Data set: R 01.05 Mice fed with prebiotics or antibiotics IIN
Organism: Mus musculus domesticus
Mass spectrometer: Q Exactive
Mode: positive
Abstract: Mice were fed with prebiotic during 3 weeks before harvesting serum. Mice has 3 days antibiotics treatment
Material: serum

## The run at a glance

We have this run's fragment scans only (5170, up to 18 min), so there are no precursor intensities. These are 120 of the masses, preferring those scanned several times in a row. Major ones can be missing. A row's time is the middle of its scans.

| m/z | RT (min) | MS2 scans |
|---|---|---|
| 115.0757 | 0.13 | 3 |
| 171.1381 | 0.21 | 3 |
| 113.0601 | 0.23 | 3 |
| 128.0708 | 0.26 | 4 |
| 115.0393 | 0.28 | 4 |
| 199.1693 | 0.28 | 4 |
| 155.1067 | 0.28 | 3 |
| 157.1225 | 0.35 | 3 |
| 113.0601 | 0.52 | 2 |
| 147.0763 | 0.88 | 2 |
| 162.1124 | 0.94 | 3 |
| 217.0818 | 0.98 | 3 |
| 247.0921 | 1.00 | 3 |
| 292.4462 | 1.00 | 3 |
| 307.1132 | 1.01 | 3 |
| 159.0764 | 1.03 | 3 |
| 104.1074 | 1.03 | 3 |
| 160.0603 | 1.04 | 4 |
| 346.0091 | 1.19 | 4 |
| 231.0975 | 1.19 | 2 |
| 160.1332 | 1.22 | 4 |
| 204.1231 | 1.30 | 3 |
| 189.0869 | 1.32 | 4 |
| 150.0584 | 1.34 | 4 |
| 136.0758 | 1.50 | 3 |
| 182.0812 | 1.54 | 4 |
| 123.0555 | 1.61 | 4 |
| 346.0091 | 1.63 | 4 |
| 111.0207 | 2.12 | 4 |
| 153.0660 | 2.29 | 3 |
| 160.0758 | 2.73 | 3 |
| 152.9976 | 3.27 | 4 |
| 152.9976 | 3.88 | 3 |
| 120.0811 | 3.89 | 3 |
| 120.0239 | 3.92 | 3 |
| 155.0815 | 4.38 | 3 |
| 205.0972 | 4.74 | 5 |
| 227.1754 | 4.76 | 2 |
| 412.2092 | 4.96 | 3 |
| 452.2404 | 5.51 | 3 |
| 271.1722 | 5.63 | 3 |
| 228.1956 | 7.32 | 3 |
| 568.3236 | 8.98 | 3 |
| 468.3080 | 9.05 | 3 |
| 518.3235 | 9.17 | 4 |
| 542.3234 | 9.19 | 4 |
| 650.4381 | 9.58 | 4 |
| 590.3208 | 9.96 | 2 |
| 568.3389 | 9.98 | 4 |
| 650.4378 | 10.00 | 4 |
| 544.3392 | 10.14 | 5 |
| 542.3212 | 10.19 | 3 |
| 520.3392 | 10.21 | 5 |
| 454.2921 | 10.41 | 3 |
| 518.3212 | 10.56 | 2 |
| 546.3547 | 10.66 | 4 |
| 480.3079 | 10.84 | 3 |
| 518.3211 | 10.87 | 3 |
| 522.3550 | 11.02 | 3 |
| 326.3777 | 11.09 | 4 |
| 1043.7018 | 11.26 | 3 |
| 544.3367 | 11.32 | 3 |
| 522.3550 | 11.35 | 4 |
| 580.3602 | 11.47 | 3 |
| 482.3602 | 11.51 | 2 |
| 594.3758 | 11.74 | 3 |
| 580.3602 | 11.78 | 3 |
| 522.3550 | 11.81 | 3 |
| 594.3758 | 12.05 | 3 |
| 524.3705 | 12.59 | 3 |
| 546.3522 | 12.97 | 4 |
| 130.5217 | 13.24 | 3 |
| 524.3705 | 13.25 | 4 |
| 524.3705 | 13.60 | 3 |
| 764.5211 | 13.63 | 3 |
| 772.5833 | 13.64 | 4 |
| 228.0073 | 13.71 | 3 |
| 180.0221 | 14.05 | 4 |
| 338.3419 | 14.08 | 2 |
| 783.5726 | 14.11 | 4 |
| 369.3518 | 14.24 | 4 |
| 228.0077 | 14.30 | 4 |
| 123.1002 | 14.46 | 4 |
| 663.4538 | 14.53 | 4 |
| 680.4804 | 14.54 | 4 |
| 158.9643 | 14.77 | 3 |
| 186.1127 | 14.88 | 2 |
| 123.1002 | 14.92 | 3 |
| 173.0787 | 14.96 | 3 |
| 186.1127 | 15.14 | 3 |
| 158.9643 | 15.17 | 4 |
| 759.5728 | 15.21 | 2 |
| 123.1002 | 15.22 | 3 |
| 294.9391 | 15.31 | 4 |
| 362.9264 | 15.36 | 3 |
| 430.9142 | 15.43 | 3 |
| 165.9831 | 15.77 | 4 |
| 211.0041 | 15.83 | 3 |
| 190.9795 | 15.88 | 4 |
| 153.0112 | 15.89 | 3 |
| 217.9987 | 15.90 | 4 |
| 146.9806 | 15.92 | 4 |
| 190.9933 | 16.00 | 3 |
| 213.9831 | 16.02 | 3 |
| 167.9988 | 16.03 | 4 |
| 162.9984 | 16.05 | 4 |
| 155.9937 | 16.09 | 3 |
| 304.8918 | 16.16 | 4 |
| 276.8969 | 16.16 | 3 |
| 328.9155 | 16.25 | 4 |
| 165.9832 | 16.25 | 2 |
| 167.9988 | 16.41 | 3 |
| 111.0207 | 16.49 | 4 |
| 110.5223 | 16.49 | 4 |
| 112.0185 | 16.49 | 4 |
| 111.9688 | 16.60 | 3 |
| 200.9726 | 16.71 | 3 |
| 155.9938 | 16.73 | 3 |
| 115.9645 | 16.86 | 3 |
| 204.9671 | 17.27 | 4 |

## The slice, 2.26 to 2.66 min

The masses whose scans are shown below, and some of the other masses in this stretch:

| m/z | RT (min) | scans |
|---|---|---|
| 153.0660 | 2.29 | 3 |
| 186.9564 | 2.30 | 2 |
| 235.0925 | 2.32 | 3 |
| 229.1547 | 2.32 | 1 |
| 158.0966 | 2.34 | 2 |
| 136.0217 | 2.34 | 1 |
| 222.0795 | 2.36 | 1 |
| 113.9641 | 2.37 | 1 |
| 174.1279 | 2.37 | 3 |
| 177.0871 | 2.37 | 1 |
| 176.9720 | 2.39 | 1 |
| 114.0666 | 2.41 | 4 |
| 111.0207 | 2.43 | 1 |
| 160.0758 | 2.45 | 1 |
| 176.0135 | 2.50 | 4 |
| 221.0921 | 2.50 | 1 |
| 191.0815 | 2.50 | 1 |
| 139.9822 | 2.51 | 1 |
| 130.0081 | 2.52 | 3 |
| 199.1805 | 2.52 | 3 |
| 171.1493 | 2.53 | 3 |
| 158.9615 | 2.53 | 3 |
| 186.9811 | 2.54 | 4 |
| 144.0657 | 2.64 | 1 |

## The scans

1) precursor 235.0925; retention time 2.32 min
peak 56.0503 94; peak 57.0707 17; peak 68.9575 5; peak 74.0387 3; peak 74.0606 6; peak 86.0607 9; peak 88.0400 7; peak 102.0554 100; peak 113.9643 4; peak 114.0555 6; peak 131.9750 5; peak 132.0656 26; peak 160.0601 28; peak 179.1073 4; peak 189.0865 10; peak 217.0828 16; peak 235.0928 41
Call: [M+H]+ of C8H14N2O6; best candidate, uncertain: Ethylenediaminetriacetic acid, O=C(O)CNCCN(CC(=O)O)CC(=O)O.
Peak assignments: m/z 56.0503 C3H6N+ (C5H9NO6 lost) | m/z 57.0707 C4H9+ (C4H6N2O6 lost) | m/z 74.0606 C3H8NO+ (C5H7NO5 lost) | m/z 86.0607 C4H8NO+ (C4H7NO5 lost) | m/z 88.0400 C3H6NO2+ (C5H9NO4 lost) | m/z 102.0554 C4H8NO2+ (C4H7NO4 lost) | m/z 114.0555 C5H8NO2+ (C3H7NO4 lost) | m/z 132.0656 C5H10NO3+ (C3H5NO3 lost) | m/z 160.0601 C6H10NO4+ (C2H5NO2 lost) | m/z 217.0828 C8H13N2O5+ (H2O lost) | m/z 235.0928 precursor
Chance of each structure for C8H14N2O6 [M+H]+: Ethylenediaminetriacetic acid, O=C(O)CNCCN(CC(=O)O)CC(=O)O 70% | something else 30%

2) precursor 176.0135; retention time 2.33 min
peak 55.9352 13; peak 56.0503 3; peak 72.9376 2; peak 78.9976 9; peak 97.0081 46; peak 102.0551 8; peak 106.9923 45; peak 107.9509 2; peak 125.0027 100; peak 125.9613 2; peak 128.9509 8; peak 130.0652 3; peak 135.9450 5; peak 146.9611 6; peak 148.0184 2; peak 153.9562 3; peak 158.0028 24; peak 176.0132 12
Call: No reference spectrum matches. Formula: undetermined. Mass differences fit H2O to 158.0028.

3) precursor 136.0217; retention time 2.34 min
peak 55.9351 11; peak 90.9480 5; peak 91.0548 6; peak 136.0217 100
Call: Reads as inorganic or metal-containing ion.

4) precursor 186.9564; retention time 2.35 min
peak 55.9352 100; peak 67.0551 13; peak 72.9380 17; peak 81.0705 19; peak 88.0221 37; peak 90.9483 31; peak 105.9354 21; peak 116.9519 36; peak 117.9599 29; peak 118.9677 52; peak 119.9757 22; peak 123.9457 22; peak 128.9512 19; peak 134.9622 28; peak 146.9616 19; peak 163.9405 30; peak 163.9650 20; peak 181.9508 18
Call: Reads as inorganic or metal-containing ion.

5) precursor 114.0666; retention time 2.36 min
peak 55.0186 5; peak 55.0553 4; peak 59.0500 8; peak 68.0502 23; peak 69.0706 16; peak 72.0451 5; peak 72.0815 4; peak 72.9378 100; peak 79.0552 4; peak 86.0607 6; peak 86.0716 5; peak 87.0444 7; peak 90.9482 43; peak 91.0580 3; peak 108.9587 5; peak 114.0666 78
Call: Best ion formula, uncertain: C4H8N3O+.

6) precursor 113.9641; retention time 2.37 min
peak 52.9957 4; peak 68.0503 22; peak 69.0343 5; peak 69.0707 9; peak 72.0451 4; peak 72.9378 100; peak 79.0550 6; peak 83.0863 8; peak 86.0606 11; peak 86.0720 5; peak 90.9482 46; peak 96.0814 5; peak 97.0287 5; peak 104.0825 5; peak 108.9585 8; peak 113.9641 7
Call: Reads as iron adduct ion (FeC2H4NO+).

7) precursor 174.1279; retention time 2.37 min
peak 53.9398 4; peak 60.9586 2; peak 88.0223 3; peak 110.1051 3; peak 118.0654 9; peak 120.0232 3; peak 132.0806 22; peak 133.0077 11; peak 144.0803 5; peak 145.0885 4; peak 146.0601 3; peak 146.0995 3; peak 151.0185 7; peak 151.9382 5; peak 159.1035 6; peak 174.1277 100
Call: Ion formula C12H16N+; adduct and structure open. This scan alone may not settle the call.

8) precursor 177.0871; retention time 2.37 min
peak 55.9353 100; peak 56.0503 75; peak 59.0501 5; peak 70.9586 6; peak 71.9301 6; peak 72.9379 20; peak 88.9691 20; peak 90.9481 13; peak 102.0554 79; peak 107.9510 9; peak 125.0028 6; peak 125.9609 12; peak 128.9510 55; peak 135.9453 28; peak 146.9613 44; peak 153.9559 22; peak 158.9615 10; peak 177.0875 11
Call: Ion formula C6H13N2O4+; adduct and structure open. Much of the strong signal is not assigned to this ion.

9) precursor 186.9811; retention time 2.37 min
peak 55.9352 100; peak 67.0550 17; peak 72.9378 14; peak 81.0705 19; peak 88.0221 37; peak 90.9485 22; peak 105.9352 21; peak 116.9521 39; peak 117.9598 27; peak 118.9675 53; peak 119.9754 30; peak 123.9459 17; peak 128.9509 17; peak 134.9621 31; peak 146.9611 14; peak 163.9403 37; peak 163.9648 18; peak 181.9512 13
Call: Reads as inorganic or metal-containing ion.

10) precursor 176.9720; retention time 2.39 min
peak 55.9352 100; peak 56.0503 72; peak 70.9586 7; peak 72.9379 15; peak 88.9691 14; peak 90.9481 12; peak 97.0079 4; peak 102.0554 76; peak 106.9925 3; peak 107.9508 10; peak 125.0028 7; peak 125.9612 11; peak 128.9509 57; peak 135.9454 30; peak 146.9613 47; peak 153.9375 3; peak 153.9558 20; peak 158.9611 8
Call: Reads as iron adduct ion (FeC3H7NO4+). This scan alone may not settle the call.

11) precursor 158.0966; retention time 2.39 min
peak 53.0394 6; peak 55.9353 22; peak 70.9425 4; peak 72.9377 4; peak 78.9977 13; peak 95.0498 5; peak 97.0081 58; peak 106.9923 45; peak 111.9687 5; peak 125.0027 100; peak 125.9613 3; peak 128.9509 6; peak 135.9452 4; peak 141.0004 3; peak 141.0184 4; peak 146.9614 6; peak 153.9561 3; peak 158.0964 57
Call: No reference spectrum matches. Formula: undetermined.

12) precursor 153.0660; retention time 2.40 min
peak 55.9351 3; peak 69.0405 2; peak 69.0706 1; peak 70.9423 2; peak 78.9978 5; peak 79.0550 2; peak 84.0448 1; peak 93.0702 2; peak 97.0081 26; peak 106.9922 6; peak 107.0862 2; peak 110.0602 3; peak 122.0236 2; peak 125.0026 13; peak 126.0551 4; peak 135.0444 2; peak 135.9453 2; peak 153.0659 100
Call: Ion formula C7H9N2O2+; adduct and structure open.

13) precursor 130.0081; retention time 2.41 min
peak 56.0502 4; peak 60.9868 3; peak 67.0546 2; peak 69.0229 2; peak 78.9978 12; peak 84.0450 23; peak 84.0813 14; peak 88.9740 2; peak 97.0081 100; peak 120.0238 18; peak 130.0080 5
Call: Reads as aluminium adduct ion (AlC3H5NO3+).

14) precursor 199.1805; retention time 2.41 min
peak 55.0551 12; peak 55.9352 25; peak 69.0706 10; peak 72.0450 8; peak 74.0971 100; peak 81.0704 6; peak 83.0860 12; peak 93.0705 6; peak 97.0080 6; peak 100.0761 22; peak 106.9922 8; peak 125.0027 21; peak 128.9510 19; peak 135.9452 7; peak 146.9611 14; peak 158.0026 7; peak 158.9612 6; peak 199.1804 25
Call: Best ion formula, uncertain: C11H23N2O+.
Peak assignments: m/z 55.0551 C4H7+ (C7H16N2O lost) | m/z 69.0706 C5H9+ (C6H14N2O lost) | m/z 72.0450 C3H6NO+ (C8H17N lost) | m/z 74.0971 C4H12N+ (C7H11NO lost) | m/z 81.0704 C6H9+ (C5H14N2O lost) | m/z 83.0860 C6H11+ (C5H12N2O lost) | m/z 93.0705 C7H9+ | m/z 100.0761 C5H10NO+ (C6H13N lost) | m/z 199.1804 precursor
Chance of each structure for C11H22N2O [M+H]+: 3-cyclohexyl-1,1-diethylurea, CCN(CC)C(=O)NC1CCCCC1 35% | something else 65%

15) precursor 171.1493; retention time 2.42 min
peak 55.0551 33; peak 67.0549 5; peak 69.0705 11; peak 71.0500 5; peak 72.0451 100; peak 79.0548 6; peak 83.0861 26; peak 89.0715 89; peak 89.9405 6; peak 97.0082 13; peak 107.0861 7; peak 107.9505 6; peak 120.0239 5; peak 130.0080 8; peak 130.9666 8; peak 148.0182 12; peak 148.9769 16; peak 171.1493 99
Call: Likely formula C9H18N2O ([M+H]+, ion C9H19N2O+).
Peak assignments: m/z 55.0551 C4H7+ (C5H12N2O lost) | m/z 67.0549 C5H7+ (C4H12N2O lost) | m/z 69.0705 C5H9+ (C4H10N2O lost) | m/z 71.0500 C4H7O+ (C5H12N2 lost) | m/z 72.0451 C3H6NO+ (C6H13N lost) | m/z 79.0548 C6H7+ | m/z 83.0861 C6H11+ (C3H8N2O lost) | m/z 89.0715 C3H9N2O+ (C6H10 lost) | m/z 107.0861 C8H11+ | m/z 171.1493 precursor
Chance of each structure for C9H18N2O [M+H]+: 3-Cyclohexyl-1,1-dimethylurea, CN(C)C(=O)NC1CCCCC1 37% | something else 63%

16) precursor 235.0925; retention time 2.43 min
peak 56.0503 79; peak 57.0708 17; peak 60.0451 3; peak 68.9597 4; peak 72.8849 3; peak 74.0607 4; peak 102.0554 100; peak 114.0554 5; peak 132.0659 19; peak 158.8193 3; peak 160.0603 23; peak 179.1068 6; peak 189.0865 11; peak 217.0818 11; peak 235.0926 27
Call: [M+H]+ of C8H14N2O6; best candidate, uncertain: Ethylenediaminetriacetic acid, O=C(O)CNCCN(CC(=O)O)CC(=O)O. Likely class: Carboxylic acids and derivatives.
Peak assignments: m/z 56.0503 C3H6N+ (C5H9NO6 lost) | m/z 57.0708 C4H9+ (C4H6N2O6 lost) | m/z 74.0607 C3H8NO+ (C5H7NO5 lost) | m/z 102.0554 C4H8NO2+ (C4H7NO4 lost) | m/z 114.0554 C5H8NO2+ (C3H7NO4 lost) | m/z 132.0659 C5H10NO3+ (C3H5NO3 lost) | m/z 160.0603 C6H10NO4+ (C2H5NO2 lost) | m/z 217.0818 C8H13N2O5+ (H2O lost) | m/z 235.0926 precursor
Chance of each structure for C8H14N2O6 [M+H]+: Ethylenediaminetriacetic acid, O=C(O)CNCCN(CC(=O)O)CC(=O)O 69% | something else 31%

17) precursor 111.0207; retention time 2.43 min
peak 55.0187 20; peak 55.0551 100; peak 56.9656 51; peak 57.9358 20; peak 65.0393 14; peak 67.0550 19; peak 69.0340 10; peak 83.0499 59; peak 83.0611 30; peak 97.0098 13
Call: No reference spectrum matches. Formula: undetermined.

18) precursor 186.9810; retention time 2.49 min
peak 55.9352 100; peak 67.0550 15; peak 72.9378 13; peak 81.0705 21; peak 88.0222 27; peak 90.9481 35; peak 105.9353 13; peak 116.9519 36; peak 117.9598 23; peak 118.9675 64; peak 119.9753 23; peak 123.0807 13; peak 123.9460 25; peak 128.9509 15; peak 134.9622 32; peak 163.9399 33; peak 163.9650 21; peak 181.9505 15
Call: Reads as inorganic or metal-containing ion.

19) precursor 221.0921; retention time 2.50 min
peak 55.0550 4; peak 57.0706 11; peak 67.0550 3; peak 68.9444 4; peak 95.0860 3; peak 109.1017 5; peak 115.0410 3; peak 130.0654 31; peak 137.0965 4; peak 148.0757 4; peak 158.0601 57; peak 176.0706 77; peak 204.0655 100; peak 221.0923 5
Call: [M+H]+ of C11H12N2O3; best candidate, uncertain: Oxindolylalanine, NC(CC1C(=O)Nc2ccccc21)C(=O)O.
Peak assignments: m/z 57.0706 C4H9+ (C7H4N2O3 lost) | m/z 109.1017 C8H13+ (C3N2O3 lost) | m/z 130.0654 C9H8N+ (C2H5NO3 lost) | m/z 158.0601 C10H8NO+ (CH5NO2 lost) | m/z 176.0706 C10H10NO2+ (CH3NO lost) | m/z 204.0655 C11H10NO3+ (NH3 lost) | m/z 221.0923 precursor
Chance of each structure for C11H12N2O3 [M+H]+: Oxindolylalanine, NC(CC1C(=O)Nc2ccccc21)C(=O)O 59% | 2-amino-3-(5-hydroxy-1H-indol-4-yl)propanoic acid, NC(Cc1c(O)ccc2[nH]ccc12)C(=O)O 4% | 3-(4-oxo-2,3-dihydro-1H-quinazolin-2-yl)propanoic acid, O=C(O)CCC1NC(=O)c2ccccc2N1 3% | something else 34%

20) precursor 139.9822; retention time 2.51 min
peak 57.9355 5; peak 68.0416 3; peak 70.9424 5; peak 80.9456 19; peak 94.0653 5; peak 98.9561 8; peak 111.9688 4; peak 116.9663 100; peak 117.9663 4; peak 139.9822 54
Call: Reads as inorganic or metal-containing ion.

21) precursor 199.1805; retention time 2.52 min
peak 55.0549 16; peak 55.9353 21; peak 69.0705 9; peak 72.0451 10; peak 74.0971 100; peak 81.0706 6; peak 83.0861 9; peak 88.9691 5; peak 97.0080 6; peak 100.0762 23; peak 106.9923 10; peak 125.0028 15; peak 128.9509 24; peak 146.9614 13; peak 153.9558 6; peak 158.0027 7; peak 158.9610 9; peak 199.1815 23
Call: Best ion formula, uncertain: C11H23N2O+.
Peak assignments: m/z 55.0549 C4H7+ (C7H16N2O lost) | m/z 69.0705 C5H9+ (C6H14N2O lost) | m/z 72.0451 C3H6NO+ (C8H17N lost) | m/z 74.0971 C4H12N+ (C7H11NO lost) | m/z 81.0706 C6H9+ (C5H14N2O lost) | m/z 83.0861 C6H11+ (C5H12N2O lost) | m/z 100.0762 C5H10NO+ (C6H13N lost) | m/z 199.1815 precursor
Chance of each structure for C11H22N2O [M+H]+: 3-cyclohexyl-1,1-diethylurea, CCN(CC)C(=O)NC1CCCCC1 35% | something else 65%

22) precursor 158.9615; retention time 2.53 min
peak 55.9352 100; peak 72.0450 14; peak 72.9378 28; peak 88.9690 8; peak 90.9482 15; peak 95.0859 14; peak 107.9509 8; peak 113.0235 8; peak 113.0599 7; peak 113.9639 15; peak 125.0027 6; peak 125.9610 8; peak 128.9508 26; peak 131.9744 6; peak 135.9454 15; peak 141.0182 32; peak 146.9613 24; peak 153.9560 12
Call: Reads as salt cluster ion.

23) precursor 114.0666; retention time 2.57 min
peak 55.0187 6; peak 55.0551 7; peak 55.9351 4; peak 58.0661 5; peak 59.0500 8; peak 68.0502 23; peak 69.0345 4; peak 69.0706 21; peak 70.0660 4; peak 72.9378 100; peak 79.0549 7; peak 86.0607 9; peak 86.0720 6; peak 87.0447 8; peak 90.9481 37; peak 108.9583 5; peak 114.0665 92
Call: Best ion formula, uncertain: C4H8N3O+.

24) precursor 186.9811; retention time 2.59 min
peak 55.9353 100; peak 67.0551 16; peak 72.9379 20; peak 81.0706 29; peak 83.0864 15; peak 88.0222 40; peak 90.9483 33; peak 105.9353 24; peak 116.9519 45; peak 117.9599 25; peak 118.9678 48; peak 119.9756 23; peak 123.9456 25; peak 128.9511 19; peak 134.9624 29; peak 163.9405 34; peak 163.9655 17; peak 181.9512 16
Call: Reads as inorganic or metal-containing ion.

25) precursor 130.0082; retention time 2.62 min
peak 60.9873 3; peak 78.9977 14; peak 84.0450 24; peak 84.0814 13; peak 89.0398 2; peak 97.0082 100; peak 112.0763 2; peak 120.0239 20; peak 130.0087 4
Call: Reads as aluminium adduct ion (AlC3H5NO3+).

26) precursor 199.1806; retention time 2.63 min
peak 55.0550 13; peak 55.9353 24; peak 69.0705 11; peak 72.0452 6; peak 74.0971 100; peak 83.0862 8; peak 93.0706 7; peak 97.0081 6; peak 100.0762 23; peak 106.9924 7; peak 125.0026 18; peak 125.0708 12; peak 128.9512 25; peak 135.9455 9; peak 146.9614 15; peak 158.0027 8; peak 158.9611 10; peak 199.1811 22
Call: Best ion formula, uncertain: C11H23N2O+.
Peak assignments: m/z 55.0550 C4H7+ (C7H16N2O lost) | m/z 69.0705 C5H9+ (C6H14N2O lost) | m/z 72.0452 C3H6NO+ (C8H17N lost) | m/z 74.0971 C4H12N+ (C7H11NO lost) | m/z 83.0862 C6H11+ (C5H12N2O lost) | m/z 93.0706 C7H9+ | m/z 100.0762 C5H10NO+ (C6H13N lost) | m/z 199.1811 precursor
Chance of each structure for C11H22N2O [M+H]+: 3-cyclohexyl-1,1-diethylurea, CCN(CC)C(=O)NC1CCCCC1 35% | something else 65%

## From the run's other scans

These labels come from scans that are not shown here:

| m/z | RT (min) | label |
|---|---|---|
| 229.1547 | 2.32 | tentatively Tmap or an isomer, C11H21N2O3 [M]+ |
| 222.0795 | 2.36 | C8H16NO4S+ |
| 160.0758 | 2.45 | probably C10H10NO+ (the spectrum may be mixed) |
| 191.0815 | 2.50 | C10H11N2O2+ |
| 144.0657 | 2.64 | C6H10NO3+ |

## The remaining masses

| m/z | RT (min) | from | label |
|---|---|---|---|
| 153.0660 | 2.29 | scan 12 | probably C7H9N2O2+ |
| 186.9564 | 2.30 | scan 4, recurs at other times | probably an inorganic or metal-containing ion (perhaps background, or a peak's tail) |
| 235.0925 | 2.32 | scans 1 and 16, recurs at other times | tentatively Ethylenediaminetriacetic acid, C8H14N2O6 [M+H]+ (perhaps background, or a peak's tail) |
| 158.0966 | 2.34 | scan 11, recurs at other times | unlabelled (perhaps background, or a peak's tail) |
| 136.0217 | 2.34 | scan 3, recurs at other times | probably an inorganic or metal-containing ion (perhaps background, or a peak's tail) |
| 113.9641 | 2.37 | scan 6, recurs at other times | probably an iron adduct ion (perhaps background, or a peak's tail) |
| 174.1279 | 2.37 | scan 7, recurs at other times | probably C12H16N+ (perhaps background, or a peak's tail) |
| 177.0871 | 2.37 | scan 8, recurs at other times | probably C6H13N2O4+ (the spectrum may be mixed) (perhaps background, or a peak's tail) |
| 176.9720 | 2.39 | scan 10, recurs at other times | probably an iron adduct ion (perhaps background, or a peak's tail) |
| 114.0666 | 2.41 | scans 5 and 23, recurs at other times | tentatively C4H8N3O+ (perhaps background, or a peak's tail) |
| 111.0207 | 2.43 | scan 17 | unlabelled |
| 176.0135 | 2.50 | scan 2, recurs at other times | unlabelled (perhaps background, or a peak's tail) |
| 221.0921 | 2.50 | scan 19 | tentatively Oxindolylalanine, C11H12N2O3 [M+H]+ |
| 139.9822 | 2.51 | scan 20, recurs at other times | probably an inorganic or metal-containing ion (perhaps background, or a peak's tail) |
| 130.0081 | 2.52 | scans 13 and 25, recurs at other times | probably an aluminium adduct ion (perhaps background, or a peak's tail) |
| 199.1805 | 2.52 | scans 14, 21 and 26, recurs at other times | tentatively C11H23N2O+ (perhaps background, or a peak's tail) |
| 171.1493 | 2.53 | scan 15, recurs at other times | probably C9H18N2O [M+H]+ (perhaps background, or a peak's tail) |
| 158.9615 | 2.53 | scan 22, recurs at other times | probably a salt cluster ion (perhaps background, or a peak's tail) |
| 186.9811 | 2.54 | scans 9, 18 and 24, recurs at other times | probably an inorganic or metal-containing ion (perhaps background, or a peak's tail) |